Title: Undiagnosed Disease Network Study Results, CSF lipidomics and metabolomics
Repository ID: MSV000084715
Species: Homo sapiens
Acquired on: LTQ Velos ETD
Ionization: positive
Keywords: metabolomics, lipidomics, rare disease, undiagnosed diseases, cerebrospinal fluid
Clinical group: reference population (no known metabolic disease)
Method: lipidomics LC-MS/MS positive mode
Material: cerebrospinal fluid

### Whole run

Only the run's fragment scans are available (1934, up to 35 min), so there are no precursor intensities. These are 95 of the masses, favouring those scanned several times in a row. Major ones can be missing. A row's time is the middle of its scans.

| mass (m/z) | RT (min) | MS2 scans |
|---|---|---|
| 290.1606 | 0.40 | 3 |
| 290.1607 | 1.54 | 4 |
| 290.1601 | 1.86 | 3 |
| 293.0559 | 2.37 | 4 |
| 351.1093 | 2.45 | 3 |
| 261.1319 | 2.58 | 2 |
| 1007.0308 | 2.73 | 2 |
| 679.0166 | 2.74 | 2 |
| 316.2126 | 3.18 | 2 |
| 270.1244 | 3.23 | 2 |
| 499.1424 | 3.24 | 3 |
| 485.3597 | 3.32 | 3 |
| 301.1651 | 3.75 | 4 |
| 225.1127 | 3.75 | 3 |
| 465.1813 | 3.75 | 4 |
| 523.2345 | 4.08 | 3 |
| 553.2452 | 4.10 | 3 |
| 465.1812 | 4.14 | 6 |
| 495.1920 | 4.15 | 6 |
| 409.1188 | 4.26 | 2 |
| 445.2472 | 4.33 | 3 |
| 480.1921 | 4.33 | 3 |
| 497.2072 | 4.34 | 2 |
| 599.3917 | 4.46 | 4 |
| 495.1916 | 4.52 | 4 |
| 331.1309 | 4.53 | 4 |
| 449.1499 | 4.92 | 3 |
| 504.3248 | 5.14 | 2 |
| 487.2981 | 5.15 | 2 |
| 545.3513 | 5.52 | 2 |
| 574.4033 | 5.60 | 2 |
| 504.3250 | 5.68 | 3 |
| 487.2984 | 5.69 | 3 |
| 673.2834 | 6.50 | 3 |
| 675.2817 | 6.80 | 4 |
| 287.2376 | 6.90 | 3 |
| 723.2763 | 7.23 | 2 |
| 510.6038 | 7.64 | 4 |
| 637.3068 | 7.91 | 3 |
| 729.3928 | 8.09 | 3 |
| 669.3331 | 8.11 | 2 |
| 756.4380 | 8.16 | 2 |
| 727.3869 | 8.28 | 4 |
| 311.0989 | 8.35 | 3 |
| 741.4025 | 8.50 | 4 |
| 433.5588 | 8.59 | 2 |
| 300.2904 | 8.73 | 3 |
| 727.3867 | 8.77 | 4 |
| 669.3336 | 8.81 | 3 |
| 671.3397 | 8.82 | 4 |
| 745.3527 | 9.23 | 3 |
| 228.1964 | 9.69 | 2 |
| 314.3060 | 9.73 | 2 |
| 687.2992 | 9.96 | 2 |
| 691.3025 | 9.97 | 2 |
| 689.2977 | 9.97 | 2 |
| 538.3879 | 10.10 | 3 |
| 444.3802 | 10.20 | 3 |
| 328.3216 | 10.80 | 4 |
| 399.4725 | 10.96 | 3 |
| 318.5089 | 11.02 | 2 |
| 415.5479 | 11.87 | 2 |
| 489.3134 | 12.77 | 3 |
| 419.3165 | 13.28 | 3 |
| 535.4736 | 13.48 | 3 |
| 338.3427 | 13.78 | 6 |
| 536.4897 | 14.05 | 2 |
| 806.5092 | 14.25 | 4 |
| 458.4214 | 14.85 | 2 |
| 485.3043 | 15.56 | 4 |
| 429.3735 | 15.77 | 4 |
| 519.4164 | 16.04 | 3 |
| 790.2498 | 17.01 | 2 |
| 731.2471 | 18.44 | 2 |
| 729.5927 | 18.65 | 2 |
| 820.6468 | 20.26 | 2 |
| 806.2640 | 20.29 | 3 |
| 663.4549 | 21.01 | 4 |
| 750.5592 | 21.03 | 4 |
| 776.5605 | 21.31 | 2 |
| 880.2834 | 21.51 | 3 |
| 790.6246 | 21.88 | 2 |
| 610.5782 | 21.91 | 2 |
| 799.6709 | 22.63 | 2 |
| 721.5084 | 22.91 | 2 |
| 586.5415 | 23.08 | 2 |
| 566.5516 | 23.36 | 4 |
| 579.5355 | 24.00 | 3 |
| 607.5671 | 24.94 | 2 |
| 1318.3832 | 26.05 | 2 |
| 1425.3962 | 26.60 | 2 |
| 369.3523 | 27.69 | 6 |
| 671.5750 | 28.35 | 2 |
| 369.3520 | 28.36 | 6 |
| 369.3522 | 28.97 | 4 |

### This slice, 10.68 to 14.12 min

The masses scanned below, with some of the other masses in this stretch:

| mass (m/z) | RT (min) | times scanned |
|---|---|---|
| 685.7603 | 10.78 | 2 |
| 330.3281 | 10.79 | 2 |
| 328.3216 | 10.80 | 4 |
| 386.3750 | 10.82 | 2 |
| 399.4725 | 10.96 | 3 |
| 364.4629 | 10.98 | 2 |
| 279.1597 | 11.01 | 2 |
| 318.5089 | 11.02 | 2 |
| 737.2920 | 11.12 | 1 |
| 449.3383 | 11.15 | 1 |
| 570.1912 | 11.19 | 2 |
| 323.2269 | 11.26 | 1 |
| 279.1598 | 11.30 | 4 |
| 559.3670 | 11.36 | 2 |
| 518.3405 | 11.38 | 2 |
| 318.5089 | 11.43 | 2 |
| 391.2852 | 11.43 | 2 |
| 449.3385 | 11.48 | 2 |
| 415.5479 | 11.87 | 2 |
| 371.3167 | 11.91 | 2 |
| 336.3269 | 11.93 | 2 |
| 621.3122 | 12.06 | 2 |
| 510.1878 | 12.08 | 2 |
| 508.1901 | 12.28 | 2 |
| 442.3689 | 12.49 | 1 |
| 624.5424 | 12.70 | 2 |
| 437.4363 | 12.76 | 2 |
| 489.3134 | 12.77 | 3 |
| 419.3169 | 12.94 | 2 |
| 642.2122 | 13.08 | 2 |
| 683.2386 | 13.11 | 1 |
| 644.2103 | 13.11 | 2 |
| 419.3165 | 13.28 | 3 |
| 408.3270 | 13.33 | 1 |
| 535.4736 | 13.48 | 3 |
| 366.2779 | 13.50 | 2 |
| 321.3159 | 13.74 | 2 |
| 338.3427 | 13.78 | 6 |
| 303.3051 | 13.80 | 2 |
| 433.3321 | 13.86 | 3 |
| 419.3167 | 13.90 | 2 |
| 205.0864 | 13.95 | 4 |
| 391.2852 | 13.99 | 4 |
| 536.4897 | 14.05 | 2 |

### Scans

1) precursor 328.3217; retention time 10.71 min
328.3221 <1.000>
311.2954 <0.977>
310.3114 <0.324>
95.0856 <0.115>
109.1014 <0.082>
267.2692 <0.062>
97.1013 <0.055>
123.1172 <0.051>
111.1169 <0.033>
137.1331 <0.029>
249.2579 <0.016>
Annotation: [M+H]+ of C20H41NO2; probably NAE 18:0, CCCCCCCCCCCCCCCCCC(=O)NCCO or a near isomer. (p = 0.70).
Fragment ions: m/z 95.0856 C7H11+ | m/z 97.1013 C7H13+ | m/z 109.1014 C8H13+ | m/z 123.1172 C9H15+ | m/z 267.2692 C18H35O+ (loss of C2H7NO) | m/z 310.3114 C20H40NO+ (loss of H2O) | m/z 311.2954 C20H39O2+ (loss of NH3) | m/z 328.3221 precursor

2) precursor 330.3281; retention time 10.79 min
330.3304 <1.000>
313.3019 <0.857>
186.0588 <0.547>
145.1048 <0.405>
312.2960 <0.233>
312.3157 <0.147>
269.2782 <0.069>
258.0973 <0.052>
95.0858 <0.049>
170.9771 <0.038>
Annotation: Tentative composition C20H42NO2+. The selected precursor is its M+2 isotope peak.

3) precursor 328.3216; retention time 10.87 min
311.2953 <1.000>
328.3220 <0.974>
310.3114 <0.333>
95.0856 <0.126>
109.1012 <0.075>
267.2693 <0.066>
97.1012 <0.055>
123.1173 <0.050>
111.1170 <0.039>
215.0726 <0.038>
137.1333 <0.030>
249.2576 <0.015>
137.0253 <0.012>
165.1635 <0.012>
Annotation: [M+H]+ of C20H41NO2; probably NAE 18:0, CCCCCCCCCCCCCCCCCC(=O)NCCO or a near isomer. (p = 0.70).
Fragment ions: m/z 95.0856 C7H11+ | m/z 97.1012 C7H13+ | m/z 109.1012 C8H13+ | m/z 123.1173 C9H15+ | m/z 267.2693 C18H35O+ (loss of C2H7NO) | m/z 310.3114 C20H40NO+ (loss of H2O) | m/z 311.2953 C20H39O2+ (loss of NH3) | m/z 328.3220 precursor

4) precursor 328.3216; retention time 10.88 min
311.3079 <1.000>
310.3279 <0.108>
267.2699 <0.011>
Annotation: Ion formula C20H42NO2+; adduct and structure open. Much of the strong signal is not assigned to this ion.

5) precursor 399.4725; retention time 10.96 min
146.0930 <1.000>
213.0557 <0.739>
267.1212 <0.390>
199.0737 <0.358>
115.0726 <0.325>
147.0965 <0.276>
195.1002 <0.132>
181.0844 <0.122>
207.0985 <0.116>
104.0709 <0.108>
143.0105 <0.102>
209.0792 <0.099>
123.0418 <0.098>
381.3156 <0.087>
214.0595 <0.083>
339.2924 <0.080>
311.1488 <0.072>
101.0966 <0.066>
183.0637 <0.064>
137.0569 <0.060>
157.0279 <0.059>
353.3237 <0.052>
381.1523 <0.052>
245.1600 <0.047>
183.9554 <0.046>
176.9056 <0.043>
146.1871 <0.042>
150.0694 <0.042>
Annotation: By mass alone: 146.0930 C5H12N3O2+, 104.0709 C4H10NO2+, 101.0966 C6H13O+. Formula: undetermined. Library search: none.

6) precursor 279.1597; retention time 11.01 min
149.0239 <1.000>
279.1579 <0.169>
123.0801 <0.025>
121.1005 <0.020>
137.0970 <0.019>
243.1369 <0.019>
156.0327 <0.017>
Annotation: [M+H]+ of C16H22O4; a weak lead is Dibutyl phthalate, CCCCOC(=O)c1ccccc1C(=O)OCCCC or something close to it. (p = 0.52).
Fragment ions: m/z 149.0239 C8H5O3+ (loss of C8H18O) | m/z 279.1579 precursor
Structure candidates for C16H22O4 [M+H]+, most likely first: Dibutyl phthalate, CCCCOC(=O)c1ccccc1C(=O)OCCCC, p=0.37 | Octyl hydrogen phthalate, CCCCCCCCOC(=O)c1ccccc1C(=O)O, p=0.06 | Diisobutyl phthalate, CC(C)COC(=O)c1ccccc1C(=O)OCC(C)C, p=0.06 | other, p=0.51

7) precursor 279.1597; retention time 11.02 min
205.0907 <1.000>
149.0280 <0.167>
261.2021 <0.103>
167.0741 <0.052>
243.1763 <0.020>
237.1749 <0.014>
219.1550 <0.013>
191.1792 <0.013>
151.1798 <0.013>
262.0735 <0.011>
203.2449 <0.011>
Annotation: Ion formula C16H23O4+; adduct and structure open. Much of the strong signal is not assigned to this ion.

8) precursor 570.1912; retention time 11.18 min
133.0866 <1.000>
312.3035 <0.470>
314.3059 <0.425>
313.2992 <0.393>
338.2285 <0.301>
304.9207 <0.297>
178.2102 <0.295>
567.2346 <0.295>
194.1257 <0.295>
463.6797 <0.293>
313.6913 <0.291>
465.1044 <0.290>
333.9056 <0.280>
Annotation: Tentative composition C28H32N3O8S+. Much of the strong signal is not assigned to this ion.

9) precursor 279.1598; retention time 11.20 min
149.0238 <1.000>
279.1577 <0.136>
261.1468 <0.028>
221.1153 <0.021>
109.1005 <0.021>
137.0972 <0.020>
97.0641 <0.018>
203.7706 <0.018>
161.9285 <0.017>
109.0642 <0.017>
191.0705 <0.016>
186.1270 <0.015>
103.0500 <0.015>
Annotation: [M+H]+ of C16H22O4; a weak lead is Dibutyl phthalate, CCCCOC(=O)c1ccccc1C(=O)OCCCC or something close to it. (p = 0.51).
Fragment ions: m/z 149.0238 C8H5O3+ (loss of C8H18O) | m/z 279.1577 precursor

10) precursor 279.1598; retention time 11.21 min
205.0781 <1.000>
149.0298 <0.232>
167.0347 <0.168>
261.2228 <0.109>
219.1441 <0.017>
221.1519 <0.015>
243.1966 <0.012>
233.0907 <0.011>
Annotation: Ion formula C16H23O4+; adduct and structure open. This scan alone may not settle the call. Much of the strong signal is not assigned to this ion.

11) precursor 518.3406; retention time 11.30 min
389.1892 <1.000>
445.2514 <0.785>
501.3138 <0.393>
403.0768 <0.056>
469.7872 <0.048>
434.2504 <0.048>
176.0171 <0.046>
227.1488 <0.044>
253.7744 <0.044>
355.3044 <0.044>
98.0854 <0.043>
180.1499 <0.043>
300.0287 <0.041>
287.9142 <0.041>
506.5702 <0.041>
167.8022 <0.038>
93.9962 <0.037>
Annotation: Tentative composition C30H49NO4P+. This ion alone may not settle the call. (p = 0.62).
Fragment ions: m/z 389.1892 C22H30O4P+ (loss of C8H19N) | m/z 445.2514 C26H38O4P+ (loss of C4H11N) | m/z 501.3138 C30H46O4P+ (loss of NH3)

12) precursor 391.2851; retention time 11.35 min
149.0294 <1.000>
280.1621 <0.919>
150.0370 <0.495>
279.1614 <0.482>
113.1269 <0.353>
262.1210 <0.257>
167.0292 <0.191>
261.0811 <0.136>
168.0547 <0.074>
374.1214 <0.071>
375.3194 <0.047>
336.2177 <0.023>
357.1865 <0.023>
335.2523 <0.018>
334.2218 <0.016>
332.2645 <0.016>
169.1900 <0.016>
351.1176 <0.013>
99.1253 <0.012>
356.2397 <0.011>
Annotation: Tentative composition C24H39O4+. This scan alone may not settle the call. Much of the strong signal is not assigned to this ion.

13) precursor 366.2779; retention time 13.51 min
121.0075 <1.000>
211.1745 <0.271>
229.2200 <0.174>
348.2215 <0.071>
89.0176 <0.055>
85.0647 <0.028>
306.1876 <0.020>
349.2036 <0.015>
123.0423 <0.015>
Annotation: Tentative formulas, best first: C18H41NO4P+, score 0.16. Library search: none.

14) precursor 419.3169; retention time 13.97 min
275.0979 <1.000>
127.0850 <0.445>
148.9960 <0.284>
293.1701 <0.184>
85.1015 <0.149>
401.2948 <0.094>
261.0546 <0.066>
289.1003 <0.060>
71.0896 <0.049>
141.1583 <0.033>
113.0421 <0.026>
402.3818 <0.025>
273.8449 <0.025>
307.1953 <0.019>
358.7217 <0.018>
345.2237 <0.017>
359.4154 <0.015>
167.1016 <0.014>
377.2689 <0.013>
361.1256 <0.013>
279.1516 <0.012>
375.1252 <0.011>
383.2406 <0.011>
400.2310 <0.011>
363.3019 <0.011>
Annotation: Tentative composition C26H43O4+. This scan alone may not settle the call. Much of the strong signal is not assigned to this ion.

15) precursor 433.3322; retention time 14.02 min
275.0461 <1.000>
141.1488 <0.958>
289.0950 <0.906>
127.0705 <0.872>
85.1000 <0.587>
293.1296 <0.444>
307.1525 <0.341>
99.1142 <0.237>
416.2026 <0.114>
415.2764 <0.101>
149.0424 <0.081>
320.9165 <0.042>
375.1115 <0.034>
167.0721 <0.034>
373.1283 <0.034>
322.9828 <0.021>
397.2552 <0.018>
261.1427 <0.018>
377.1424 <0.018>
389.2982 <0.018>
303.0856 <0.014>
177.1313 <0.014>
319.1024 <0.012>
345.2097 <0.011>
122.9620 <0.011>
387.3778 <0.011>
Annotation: Tentative composition C27H45O4+. This scan alone may not settle the call. Much of the strong signal is not assigned to this ion.

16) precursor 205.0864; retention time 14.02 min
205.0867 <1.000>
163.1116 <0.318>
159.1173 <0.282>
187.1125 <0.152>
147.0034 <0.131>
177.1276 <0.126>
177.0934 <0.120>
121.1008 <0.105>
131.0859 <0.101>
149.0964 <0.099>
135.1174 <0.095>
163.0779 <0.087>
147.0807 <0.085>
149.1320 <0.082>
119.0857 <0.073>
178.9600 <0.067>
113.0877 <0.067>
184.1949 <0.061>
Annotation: Ion formula C12H13O3+; adduct and structure open. This scan alone may not settle the call.

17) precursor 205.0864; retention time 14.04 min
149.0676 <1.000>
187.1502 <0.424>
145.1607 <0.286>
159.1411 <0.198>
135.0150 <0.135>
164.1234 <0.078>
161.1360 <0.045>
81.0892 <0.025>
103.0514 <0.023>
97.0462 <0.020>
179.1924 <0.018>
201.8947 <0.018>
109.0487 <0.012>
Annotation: Ion formula C12H13O3+; adduct and structure open. This scan alone may not settle the call. Much of the strong signal is not assigned to this ion.

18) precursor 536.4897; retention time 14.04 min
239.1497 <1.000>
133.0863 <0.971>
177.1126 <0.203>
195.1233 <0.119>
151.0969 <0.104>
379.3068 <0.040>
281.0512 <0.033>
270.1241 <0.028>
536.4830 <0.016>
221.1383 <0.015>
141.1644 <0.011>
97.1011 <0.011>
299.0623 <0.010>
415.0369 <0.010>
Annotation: By mass alone: 151.0969 C6H15O4+, 133.0863 C6H13O3+. Commonly read as 133.0863 (polyethylene glycol unit), though other structures fit. Formula: undetermined. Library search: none.

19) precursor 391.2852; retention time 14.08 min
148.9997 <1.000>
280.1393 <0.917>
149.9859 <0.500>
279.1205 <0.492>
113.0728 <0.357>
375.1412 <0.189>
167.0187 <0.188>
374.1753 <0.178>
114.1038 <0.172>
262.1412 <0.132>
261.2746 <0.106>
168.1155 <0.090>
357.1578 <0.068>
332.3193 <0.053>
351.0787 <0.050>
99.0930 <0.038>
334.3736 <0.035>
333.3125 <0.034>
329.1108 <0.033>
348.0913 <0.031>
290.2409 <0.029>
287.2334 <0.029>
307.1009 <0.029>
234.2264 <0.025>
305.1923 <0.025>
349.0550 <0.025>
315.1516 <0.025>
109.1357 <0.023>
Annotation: Tentative composition C24H39O4+. Much of the strong signal is not assigned to this ion.

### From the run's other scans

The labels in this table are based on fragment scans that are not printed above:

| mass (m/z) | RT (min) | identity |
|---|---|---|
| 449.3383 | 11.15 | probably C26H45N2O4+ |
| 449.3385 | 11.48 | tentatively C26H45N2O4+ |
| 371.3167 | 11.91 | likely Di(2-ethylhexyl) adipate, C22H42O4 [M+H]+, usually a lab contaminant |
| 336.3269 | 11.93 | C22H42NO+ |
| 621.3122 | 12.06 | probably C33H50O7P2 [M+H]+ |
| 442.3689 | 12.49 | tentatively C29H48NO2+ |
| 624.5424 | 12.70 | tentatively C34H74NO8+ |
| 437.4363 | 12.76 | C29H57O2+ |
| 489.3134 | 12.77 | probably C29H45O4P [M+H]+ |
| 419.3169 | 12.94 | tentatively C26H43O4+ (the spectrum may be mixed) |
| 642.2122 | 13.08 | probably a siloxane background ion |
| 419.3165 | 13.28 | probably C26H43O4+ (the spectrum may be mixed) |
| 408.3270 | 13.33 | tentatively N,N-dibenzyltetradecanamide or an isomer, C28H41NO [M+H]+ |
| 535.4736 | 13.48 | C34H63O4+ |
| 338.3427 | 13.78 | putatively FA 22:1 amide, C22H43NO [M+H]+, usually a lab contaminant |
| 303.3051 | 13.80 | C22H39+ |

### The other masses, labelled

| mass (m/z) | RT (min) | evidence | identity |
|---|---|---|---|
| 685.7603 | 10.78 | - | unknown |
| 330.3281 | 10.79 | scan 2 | perhaps an isotope peak of C20H42NO2+ |
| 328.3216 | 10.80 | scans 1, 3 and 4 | likely NAE 18:0 or an isomer, C20H41NO2 [M+H]+ |
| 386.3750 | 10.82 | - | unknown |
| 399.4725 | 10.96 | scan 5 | unknown |
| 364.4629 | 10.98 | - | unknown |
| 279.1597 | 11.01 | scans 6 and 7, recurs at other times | tentatively Dibutyl phthalate or an isomer, C16H22O4 [M+H]+, usually a lab contaminant (perhaps background, or a peak's tail) |
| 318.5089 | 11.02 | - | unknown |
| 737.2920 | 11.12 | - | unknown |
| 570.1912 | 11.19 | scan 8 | tentatively C28H32N3O8S+ (the spectrum may be mixed) |
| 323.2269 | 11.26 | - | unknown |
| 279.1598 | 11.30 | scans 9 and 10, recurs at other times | tentatively Dibutyl phthalate or an isomer, C16H22O4 [M+H]+, usually a lab contaminant (perhaps background, or a peak's tail) |
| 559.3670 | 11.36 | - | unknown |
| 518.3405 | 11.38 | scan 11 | tentatively C30H49NO4P+ |
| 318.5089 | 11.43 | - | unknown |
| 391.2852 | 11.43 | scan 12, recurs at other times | tentatively C24H39O4+ (the spectrum may be mixed) (perhaps background, or a peak's tail) |
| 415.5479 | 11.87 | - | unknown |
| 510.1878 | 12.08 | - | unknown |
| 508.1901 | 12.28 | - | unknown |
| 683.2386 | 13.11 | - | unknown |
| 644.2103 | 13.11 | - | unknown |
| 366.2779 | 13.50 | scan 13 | unknown |
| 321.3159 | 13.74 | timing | probably [M+H-NH3]+ of the molecule that gives 338.3427 (putatively FA 22:1 amide), usually a lab contaminant |
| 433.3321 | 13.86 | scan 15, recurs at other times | tentatively C27H45O4+ (the spectrum may be mixed) (perhaps background, or a peak's tail) |
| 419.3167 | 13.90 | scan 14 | tentatively C26H43O4+ (the spectrum may be mixed) |
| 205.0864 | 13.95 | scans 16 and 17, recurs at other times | probably C12H13O3+ (perhaps background, or a peak's tail) |
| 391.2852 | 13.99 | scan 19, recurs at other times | tentatively C24H39O4+ (the spectrum may be mixed) (perhaps background, or a peak's tail) |
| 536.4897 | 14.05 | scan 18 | unknown |

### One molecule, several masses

- At 13.78 min, 2 masses probably come from one molecule, putatively FA 22:1 amide (C22H43NO), usually a lab contaminant: 338.3427 [M+H]+ and 321.3159 [M+H-NH3]+.